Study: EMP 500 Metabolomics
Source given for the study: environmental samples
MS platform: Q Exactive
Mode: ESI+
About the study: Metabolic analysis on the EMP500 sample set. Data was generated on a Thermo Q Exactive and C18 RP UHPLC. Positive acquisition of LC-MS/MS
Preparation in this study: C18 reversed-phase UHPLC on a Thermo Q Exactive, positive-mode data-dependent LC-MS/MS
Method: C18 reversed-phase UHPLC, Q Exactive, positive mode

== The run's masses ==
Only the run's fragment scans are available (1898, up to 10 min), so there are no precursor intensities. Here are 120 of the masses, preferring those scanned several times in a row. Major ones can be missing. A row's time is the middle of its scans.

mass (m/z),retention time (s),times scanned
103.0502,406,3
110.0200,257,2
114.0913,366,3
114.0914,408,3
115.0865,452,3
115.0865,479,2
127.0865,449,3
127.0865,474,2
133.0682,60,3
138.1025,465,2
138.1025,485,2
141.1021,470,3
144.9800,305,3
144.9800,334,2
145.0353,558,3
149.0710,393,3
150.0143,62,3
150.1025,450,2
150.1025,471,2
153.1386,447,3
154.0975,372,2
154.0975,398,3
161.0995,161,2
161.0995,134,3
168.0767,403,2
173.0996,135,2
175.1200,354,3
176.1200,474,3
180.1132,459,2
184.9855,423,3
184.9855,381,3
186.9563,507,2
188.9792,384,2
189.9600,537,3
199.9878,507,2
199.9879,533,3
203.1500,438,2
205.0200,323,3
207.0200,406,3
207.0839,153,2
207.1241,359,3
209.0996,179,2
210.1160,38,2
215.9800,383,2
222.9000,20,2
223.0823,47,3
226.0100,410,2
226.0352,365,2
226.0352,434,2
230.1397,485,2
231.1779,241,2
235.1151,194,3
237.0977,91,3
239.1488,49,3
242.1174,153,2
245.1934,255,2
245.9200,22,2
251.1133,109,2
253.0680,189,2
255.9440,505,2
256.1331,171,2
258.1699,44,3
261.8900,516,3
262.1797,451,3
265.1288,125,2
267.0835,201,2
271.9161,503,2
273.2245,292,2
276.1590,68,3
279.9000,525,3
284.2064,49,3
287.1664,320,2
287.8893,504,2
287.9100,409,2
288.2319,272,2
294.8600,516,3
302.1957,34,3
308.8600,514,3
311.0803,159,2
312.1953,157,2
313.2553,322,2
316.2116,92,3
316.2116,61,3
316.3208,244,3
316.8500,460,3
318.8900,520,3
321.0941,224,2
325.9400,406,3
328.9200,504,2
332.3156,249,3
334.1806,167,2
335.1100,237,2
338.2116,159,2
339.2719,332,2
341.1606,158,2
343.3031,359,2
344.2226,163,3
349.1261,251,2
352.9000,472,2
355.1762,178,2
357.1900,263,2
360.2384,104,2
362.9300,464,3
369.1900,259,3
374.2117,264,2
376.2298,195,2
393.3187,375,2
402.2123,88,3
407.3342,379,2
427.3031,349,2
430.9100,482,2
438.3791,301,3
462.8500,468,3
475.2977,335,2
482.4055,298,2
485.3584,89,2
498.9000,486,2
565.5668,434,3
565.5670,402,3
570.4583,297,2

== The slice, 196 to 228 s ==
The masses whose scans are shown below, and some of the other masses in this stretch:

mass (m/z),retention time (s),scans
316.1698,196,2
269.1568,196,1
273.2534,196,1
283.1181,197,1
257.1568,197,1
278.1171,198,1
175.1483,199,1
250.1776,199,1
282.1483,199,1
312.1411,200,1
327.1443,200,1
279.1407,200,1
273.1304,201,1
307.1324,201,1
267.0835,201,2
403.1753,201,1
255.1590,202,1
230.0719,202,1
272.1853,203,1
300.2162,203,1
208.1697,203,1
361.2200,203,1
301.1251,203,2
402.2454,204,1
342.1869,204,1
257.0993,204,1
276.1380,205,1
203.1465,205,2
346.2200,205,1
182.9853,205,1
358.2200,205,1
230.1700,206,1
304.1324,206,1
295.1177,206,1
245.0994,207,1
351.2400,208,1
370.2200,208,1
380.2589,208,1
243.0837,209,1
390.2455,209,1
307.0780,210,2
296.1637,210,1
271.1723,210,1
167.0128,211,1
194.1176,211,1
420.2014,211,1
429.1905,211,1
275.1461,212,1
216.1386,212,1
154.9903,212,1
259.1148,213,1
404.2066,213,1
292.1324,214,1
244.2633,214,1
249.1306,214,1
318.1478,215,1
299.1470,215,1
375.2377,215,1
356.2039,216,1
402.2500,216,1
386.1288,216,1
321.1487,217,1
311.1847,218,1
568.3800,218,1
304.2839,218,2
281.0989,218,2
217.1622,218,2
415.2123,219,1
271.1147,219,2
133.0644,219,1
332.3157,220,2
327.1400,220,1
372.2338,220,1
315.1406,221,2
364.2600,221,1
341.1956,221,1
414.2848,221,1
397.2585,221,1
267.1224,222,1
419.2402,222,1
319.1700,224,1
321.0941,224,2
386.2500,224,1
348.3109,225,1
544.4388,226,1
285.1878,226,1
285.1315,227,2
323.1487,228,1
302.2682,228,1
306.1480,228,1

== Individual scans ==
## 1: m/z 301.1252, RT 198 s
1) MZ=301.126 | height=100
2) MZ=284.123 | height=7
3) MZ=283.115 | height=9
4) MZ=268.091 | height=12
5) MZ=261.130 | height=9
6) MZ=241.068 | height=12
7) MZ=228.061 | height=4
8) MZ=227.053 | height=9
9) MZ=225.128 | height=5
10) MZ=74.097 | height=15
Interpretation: Mass differences fit H2O to 283.115. By mass alone: 74.097 C4H12N+.

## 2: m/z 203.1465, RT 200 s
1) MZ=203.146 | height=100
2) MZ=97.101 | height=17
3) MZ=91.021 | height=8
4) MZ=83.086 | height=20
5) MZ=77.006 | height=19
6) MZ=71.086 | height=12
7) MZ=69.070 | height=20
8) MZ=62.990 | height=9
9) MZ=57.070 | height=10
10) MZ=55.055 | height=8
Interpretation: Fragment formulas: 83.086 C6H11+, 77.006 C2H5OS+, 69.070 C5H9+. C11H23OS+; most likely C11H22OS as [M+H]+. No structure assigned.

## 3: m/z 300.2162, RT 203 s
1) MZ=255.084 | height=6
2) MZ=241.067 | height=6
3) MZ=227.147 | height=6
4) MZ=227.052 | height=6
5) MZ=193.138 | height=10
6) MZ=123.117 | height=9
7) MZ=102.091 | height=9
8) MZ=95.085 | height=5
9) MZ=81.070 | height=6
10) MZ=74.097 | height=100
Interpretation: Ion formula C16H30NO4+; adduct and structure open. A better scan would help confirm this.

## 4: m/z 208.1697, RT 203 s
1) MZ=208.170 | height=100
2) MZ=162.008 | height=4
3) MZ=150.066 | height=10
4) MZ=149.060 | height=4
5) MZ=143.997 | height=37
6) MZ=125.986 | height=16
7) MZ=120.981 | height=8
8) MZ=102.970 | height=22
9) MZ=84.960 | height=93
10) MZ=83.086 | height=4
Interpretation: Ion formula probably C13H22NO+. Another ion of the same compound would help confirm this. Some main peaks are unassigned, so the spectrum may be mixed.

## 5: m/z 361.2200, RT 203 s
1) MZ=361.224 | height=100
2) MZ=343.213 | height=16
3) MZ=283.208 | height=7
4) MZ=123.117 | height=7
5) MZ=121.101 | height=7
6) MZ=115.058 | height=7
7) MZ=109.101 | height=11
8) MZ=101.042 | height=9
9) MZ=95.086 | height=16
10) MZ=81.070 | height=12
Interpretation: By mass alone: 123.117 C9H15+, 121.101 C9H13+, 109.101 C8H13+, 95.086 C7H11+, 81.070 C6H9+.

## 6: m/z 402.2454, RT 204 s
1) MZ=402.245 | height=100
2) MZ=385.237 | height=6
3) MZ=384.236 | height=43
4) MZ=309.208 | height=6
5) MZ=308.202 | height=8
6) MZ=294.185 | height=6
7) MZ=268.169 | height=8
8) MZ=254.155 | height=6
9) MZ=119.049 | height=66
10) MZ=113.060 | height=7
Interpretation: Mass differences fit H2O to 384.236. By mass alone: 113.060 C6H9O2+. Ranked ion formulas (unconfirmed): C24H36NO2S+, score 0.85. Top candidate: [M+H]+ of C24H35NO2S.

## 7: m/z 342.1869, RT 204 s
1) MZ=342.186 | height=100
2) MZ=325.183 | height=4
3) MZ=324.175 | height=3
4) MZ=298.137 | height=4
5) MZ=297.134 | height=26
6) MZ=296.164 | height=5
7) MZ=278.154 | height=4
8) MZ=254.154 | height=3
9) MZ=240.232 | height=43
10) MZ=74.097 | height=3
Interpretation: By mass alone: 74.097 C4H12N+.

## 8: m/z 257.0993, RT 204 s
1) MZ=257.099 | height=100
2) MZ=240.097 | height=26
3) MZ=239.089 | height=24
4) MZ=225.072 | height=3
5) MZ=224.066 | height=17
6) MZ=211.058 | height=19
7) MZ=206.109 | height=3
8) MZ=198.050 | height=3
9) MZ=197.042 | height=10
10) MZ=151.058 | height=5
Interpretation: Mass differences fit H2O to 239.089, C2H6O to 211.058. Ranked ion formulas (unconfirmed): C16H17OS+, score 0.74; C10H18NaO6+, score 0.17. Assuming C16H17OS+: fragment formulas: 239.089 C16H15S+, 211.058 C14H11S+, 197.042 C13H9S+, 151.058 C9H11S+.

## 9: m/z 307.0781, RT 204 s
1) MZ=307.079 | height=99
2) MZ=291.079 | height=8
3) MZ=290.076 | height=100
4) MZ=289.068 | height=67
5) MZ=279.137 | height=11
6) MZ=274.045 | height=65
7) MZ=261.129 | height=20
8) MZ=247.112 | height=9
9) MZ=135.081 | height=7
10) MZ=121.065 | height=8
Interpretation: Mass differences fit H2O to 289.068. Ranked ion formulas (unconfirmed): C13H16NaO7+, score 0.56. Top candidate: [M+Na]+ of C13H16O7. Assuming C13H16NaO7+: assigned product ions: 289.068 C13H14NaO6+, 135.081 C9H11O+, 121.065 C8H9O+.

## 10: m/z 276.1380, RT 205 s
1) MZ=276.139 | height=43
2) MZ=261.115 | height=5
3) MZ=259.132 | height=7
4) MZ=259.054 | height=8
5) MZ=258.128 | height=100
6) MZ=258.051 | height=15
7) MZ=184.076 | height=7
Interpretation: Mass differences fit H2O to 258.128. Assigned ions: 258.128 C19H16N+, 184.076 C12H10NO+. C19H18NO+; most likely C19H17NO as [M+H]+. No structure assigned.
Ranked candidates for C19H17NO [M+H]+:
(4-methylphenyl)-phenyl-pyridin-2-ylmethanol, Cc1ccc(C(O)(c2ccccc2)c2ccccn2)cc1, p=0.11
1,2-diphenyl-1-pyridin-2-ylethanol, OC(Cc1ccccc1)(c1ccccc1)c1ccccn1, p=0.09
other, p=0.80

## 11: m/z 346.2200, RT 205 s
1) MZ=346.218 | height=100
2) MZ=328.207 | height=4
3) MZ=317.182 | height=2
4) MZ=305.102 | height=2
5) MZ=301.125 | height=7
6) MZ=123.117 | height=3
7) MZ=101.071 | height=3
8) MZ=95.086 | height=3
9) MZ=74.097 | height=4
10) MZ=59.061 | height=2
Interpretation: By mass alone: 123.117 C9H15+, 101.071 C4H9N2O+, 95.086 C7H11+, 74.097 C4H12N+, 59.061 C2H7N2+.

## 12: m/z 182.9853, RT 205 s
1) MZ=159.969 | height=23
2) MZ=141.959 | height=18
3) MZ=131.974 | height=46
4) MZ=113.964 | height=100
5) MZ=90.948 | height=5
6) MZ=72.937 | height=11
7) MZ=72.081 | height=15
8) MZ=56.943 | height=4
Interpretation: Reads as inorganic or metal-containing ion.

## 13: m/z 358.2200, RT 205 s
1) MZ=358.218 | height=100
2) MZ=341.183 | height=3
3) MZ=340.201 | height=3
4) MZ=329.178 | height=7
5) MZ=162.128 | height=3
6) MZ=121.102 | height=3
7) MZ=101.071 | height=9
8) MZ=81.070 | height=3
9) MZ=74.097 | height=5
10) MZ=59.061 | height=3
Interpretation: By mass alone: 162.128 C11H16N+, 101.071 C4H9N2O+, 81.070 C6H9+, 74.097 C4H12N+, 59.061 C2H7N2+.

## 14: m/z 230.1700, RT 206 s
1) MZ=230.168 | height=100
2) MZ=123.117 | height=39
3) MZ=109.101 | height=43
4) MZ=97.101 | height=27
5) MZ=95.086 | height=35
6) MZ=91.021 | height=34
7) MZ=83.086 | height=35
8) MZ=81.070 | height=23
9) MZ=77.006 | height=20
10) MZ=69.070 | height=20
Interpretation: By mass alone: 123.117 C9H15+, 109.101 C8H13+, 97.101 C7H13+, 95.086 C7H11+, 83.086 C6H11+.

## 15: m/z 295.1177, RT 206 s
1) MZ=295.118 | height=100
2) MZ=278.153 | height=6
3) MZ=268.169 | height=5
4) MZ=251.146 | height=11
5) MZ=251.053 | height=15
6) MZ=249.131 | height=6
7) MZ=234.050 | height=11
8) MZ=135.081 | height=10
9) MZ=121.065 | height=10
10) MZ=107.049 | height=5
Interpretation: Ion formula probably C15H19O6+.

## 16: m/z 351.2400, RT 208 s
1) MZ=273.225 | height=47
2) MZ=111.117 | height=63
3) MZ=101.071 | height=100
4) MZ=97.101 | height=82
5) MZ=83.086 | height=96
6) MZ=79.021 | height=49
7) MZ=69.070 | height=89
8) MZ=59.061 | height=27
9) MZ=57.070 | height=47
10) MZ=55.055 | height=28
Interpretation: By mass alone: 111.117 C8H15+, 101.071 C4H9N2O+, 97.101 C7H13+, 83.086 C6H11+, 69.070 C5H9+.

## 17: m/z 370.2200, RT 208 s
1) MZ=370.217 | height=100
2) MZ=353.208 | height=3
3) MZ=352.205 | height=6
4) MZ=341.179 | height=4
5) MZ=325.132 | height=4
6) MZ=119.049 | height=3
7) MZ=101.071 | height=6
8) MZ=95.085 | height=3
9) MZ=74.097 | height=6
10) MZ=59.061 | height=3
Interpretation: By mass alone: 101.071 C4H9N2O+, 95.085 C7H11+, 74.097 C4H12N+, 59.061 C2H7N2+.

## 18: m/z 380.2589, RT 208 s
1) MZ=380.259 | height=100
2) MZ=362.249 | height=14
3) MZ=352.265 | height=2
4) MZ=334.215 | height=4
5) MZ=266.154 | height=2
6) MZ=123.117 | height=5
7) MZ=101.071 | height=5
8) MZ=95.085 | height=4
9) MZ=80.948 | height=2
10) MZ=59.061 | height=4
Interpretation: Mass differences fit H2O to 362.249, CO to 352.265. [M+H]+ of C25H33NO2; best candidate, uncertain: CC1(C)CC2(CCCN(CC(O)(c3ccccc3)c3ccccc3)C2)CCO1.
Ranked candidates for C25H33NO2 [M+H]+:
CC1(C)CC2(CCCN(CC(O)(c3ccccc3)c3ccccc3)C2)CCO1, p=0.69
other, p=0.31

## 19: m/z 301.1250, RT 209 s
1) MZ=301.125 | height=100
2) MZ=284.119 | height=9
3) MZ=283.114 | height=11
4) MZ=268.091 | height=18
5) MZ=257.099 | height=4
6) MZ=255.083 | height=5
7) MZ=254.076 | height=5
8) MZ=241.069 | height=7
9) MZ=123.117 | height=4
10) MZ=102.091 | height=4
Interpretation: Mass differences fit H2O to 283.114, C2H6O to 255.083. By mass alone: 123.117 C9H15+.

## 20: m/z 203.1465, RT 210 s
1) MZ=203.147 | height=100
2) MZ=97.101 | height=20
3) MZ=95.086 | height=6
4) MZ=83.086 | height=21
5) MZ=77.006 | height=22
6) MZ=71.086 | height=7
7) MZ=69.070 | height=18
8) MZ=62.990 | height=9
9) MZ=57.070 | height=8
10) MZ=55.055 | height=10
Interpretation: C11H23OS+; most likely C11H22OS as [M+H]+. No structure assigned.

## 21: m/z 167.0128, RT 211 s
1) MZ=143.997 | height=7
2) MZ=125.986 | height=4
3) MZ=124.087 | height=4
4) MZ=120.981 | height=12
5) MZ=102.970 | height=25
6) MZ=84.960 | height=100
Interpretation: Reads as calcium adduct ion (CaC5H7N2O2+).

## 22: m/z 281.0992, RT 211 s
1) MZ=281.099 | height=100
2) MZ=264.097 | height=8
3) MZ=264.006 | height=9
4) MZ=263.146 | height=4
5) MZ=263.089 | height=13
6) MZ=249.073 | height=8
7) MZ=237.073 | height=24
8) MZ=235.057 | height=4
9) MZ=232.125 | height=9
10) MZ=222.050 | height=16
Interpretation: Mass differences fit H2O to 263.089, CH4O to 249.073, C2H6O to 235.057. Ion formula probably C18H17OS+.

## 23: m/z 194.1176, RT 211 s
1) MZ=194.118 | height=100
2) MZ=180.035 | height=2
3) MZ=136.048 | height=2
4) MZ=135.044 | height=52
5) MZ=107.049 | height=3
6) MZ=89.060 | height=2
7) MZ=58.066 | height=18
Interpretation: Mass differences fit C3H9N to 135.044. C11H16NO2+; most likely C11H16NO2 as [M]+. No structure assigned.
Ranked candidates for C11H16NO2 [M]+:
(4-carboxyphenyl)methyl-trimethylazanium, C[N+](C)(C)Cc1ccc(C(=O)O)cc1, p=0.57
(3-carboxyphenyl)methyl-trimethylazanium, C[N+](C)(C)Cc1cccc(C(=O)O)c1, p=0.06
other, p=0.37

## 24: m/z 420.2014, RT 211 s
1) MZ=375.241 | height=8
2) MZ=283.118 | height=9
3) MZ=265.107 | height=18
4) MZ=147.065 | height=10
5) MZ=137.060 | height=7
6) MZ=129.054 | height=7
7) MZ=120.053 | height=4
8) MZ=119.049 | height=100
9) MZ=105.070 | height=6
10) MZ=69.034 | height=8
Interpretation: Fragment formulas: 283.118 C14H19O6+, 265.107 C14H17O5+, 147.065 C6H11O4+, 137.060 C8H9O2+, 119.049 C8H7O+, 69.034 C4H5O+. C22H30NO7+; most likely C22H26O7 as [M+NH4]+. No structure assigned. Likely class: Benzene and substituted derivatives.

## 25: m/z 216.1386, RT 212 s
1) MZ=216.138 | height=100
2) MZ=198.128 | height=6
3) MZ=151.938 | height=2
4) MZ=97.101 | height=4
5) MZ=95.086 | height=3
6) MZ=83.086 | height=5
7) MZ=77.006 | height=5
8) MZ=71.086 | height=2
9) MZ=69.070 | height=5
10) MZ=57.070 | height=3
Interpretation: Ion formula C14H18NO+; adduct and structure open.

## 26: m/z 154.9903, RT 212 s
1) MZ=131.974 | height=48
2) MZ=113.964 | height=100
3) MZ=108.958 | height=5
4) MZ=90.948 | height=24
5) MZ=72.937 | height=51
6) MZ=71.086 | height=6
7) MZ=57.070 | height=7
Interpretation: Reads as inorganic or metal-containing ion.

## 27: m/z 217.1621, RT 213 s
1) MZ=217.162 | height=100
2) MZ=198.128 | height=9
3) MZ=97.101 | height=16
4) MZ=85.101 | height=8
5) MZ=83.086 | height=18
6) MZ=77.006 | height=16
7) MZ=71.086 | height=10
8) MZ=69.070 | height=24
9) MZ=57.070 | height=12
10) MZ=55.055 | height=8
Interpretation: Assigned ions: 97.101 C7H13+, 83.086 C6H11+, 69.070 C5H9+. C12H25OS+; most likely C12H24OS as [M+H]+. No structure assigned.
Ranked candidates for C12H24OS [M+H]+:
CCCCCCCCCCCC=S=O (in silico), p=0.10
other, p=0.90

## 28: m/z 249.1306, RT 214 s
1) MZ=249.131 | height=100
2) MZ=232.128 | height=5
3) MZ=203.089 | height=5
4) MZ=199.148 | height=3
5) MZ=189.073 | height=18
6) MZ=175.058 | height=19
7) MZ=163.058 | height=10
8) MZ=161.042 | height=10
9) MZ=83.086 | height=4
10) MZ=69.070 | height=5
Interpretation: Assigned product ions: 203.089 C13H15S+, 189.073 C12H13S+, 175.058 C11H11S+, 163.058 C10H11S+, 161.042 C10H9S+, 69.070 C5H9+. Ion formula C15H21OS+; adduct and structure open.

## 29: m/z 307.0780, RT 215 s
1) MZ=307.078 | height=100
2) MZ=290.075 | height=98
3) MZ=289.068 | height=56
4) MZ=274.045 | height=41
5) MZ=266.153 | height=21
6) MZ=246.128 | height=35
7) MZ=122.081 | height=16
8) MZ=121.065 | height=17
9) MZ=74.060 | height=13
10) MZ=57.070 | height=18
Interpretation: Mass differences fit H2O to 289.068. By mass alone: 122.081 C4H12NO3+, 121.065 C8H9O+, 74.060 C3H8NO+, 57.070 C4H9+. Ranked ion formulas (unconfirmed): C10H15N2O9+, score 0.40.

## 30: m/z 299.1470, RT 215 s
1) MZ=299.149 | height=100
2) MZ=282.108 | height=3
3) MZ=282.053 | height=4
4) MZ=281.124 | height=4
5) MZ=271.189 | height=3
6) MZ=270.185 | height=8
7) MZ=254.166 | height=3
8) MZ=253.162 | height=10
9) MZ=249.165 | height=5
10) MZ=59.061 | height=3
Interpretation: By mass alone: 59.061 C2H7N2+.

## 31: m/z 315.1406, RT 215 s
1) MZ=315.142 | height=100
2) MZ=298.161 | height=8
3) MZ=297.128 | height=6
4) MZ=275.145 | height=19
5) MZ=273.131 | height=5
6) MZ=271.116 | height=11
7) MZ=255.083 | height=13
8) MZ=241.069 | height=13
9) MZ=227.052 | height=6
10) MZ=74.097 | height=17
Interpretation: Mass differences fit C2H2O to 273.131. By mass alone: 74.097 C4H12N+.

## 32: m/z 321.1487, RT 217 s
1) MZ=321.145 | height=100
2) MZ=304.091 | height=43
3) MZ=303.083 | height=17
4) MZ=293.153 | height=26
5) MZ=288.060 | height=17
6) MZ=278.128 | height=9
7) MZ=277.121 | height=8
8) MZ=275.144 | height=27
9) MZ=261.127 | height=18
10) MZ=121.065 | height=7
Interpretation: Mass differences fit CH2O2 to 275.144, C2H4O2 to 261.127. By mass alone: 121.065 C8H9O+.

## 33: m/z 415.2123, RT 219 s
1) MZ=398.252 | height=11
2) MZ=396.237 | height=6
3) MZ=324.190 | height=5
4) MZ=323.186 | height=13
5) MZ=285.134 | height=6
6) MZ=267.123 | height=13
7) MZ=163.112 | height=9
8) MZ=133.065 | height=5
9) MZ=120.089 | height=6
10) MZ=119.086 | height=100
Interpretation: Ion formula C24H31O6+; adduct and structure open.
Ranked candidates for C24H30O6 [M+H]+:
Austinoneol, C=C1C2(C)CC3=C(C)C4(C=CC(=O)OC4(C)C)CCC3(C)C1(C(=O)OC)C(=O)C2O, p=0.13
other, p=0.87

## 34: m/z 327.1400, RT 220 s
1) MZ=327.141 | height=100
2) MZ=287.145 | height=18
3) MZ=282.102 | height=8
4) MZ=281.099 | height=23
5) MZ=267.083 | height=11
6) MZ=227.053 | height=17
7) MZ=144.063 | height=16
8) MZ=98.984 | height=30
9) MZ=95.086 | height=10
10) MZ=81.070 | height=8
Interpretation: Mass differences fit C2H6O to 281.099. By mass alone: 95.086 C7H11+, 81.070 C6H9+.

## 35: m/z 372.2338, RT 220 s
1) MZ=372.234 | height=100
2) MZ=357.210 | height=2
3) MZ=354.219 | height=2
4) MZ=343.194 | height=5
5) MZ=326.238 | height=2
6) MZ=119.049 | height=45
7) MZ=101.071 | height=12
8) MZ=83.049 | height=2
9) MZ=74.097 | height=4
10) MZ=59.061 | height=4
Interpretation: By mass alone: 83.049 C5H7O+, 74.097 C4H12N+. Ranked ion formulas (unconfirmed): C26H30NO+, score 0.50. Top candidate: [M+H]+ of C26H29NO.

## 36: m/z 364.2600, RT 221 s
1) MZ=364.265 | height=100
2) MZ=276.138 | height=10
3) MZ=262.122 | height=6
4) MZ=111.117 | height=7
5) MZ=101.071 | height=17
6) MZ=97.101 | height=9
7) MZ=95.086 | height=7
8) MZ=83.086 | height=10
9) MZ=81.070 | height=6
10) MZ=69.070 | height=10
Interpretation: By mass alone: 101.071 C4H9N2O+, 97.101 C7H13+, 95.086 C7H11+, 83.086 C6H11+, 69.070 C5H9+. Ranked ion formulas (unconfirmed): C20H34N3O3+, score 0.29.

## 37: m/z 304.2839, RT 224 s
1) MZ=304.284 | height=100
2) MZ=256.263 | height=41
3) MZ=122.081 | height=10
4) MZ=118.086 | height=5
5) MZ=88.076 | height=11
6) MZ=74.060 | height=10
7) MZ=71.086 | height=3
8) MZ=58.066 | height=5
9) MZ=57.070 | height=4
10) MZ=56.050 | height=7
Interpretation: [M+H]+ of C17H37NO3; a weak lead is N,N-bis(2-hydroxyethyl)tridecan-1-amine oxide, CCCCCCCCCCCCC[N+]([O-])(CCO)CCO or something close to it. Likely class: Organonitrogen compounds.

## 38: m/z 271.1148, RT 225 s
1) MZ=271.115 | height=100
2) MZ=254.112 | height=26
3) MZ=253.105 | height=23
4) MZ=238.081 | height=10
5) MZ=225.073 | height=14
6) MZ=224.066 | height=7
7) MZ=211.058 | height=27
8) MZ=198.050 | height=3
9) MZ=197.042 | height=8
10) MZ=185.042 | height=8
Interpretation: Mass differences fit H2O to 253.105, C2H6O to 225.073. Peaks explained: 253.105 C17H17S+, 225.073 C15H13S+, 211.058 C14H11S+, 197.042 C13H9S+. Ion formula probably C17H19OS+.

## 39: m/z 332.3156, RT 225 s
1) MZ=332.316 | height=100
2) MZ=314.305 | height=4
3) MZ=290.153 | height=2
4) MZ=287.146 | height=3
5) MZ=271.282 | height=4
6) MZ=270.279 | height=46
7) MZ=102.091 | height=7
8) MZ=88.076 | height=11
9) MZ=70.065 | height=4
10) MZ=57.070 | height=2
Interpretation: C19H42NO3+; most likely C19H41NO3 as [M+H]+. No structure assigned. Likely class: Organonitrogen compounds.
Ranked candidates for C19H41NO3 [M+H]+:
CCCCCCCCCCCCCN(CCO)CCOCCO (in silico), p=0.20
other, p=0.80

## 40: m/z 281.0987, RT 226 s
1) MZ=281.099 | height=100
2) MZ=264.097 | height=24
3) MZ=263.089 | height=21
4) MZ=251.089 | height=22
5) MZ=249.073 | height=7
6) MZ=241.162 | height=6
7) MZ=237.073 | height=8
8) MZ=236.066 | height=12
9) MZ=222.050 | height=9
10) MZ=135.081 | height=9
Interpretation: Mass differences fit H2O to 263.089, CH2O to 251.089, CH4O to 249.073. By mass alone: 135.081 C9H11O+. Ranked ion formulas (unconfirmed): C12H18NaO6+, score 0.34; C10H21N2O3S2+, score 0.11.

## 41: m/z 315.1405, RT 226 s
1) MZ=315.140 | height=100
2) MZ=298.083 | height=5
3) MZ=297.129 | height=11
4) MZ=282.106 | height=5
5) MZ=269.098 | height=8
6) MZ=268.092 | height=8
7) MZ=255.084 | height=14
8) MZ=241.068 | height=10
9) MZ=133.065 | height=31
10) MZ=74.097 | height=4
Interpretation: Mass differences fit H2O to 297.129, C2H6O to 269.098. By mass alone: 74.097 C4H12N+.

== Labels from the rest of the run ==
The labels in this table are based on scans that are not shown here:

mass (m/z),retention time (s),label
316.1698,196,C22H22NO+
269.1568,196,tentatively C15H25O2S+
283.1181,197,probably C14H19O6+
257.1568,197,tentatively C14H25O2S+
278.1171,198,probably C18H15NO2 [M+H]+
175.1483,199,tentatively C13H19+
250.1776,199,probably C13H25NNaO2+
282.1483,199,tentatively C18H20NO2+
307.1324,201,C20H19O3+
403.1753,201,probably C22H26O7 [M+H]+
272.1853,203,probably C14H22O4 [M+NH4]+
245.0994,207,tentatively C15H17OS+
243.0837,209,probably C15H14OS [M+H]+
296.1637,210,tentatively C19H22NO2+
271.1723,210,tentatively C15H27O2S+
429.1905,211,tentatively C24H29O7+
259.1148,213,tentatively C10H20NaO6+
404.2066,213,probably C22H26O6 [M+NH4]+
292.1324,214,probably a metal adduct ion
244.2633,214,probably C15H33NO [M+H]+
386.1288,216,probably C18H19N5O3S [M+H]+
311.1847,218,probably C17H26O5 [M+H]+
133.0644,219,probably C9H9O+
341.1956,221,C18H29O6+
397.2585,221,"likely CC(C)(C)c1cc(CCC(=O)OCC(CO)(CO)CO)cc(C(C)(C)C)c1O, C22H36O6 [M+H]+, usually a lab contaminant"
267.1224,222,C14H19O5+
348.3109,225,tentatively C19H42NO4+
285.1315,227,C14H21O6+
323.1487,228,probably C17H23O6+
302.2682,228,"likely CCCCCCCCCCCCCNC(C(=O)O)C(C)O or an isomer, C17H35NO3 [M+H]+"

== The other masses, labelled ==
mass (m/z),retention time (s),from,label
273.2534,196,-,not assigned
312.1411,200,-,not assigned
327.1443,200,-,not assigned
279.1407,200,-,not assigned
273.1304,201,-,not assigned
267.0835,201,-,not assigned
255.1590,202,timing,probably [M+H]+ of the molecule that gives 272.1853 (C14H22O4)
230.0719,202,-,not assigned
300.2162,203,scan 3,probably C16H30NO4+
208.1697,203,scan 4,tentatively C13H22NO+ (the spectrum may be mixed)
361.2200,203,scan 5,not assigned
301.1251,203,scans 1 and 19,not assigned
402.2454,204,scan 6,not assigned
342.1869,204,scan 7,not assigned
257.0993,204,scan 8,not assigned
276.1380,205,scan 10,probably C19H17NO [M+H]+
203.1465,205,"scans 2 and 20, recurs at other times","probably C11H22OS [M+H]+ (perhaps background, or a peak's tail)"
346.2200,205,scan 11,not assigned
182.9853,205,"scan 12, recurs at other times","probably an inorganic or metal-containing ion (perhaps background, or a peak's tail)"
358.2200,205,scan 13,not assigned
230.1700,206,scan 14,not assigned
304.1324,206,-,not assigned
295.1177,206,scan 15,tentatively C15H19O6+
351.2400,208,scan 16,not assigned
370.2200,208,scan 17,not assigned
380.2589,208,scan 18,"tentatively CC1(C)CC2(CCCN(CC(O)(c3ccccc3)c3ccccc3)C2)CCO1, C25H33NO2 [M+H]+"
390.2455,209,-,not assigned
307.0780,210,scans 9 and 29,not assigned
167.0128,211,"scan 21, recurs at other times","probably a calcium adduct ion (perhaps background, or a peak's tail)"
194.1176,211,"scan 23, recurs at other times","probably C11H16NO2 [M]+ (perhaps background, or a peak's tail)"
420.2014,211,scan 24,probably C22H26O7 [M+NH4]+
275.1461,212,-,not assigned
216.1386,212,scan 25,C14H18NO+
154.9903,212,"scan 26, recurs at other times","probably an inorganic or metal-containing ion (perhaps background, or a peak's tail)"
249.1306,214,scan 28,C15H21OS+
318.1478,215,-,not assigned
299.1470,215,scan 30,not assigned
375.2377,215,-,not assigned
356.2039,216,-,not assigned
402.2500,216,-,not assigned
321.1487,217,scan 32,not assigned
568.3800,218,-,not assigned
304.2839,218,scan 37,"tentatively N,N-bis(2-hydroxyethyl)tridecan-1-amine oxide or an isomer, C17H37NO3 [M+H]+, usually a lab contaminant"
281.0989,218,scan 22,tentatively C18H17OS+
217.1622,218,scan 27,probably C12H24OS [M+H]+
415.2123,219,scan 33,C24H31O6+
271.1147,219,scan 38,tentatively C17H19OS+
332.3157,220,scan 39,probably C19H41NO3 [M+H]+
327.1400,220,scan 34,not assigned
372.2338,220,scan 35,not assigned
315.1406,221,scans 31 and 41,not assigned
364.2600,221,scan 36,not assigned
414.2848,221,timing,"probably [M+NH4]+ of the molecule that gives 397.2585 (C22H36O6), usually a lab contaminant"
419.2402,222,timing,"probably [M+Na]+ of the molecule that gives 397.2585 (C22H36O6), usually a lab contaminant"
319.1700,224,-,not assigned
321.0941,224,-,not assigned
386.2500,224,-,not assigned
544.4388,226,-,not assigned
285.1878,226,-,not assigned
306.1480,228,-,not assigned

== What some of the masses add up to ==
- At 203 s, 2 masses probably come from one molecule, C14H22O4: 272.1853 [M+NH4]+ and 255.1590 [M+H]+.
- At 221 s, 3 masses probably come from one molecule, likely CC(C)(C)c1cc(CCC(=O)OCC(CO)(CO)CO)cc(C(C)(C)C)c1O (C22H36O6), usually a lab contaminant: 397.2585 [M+H]+, 419.2402 [M+Na]+ and 414.2848 [M+NH4]+.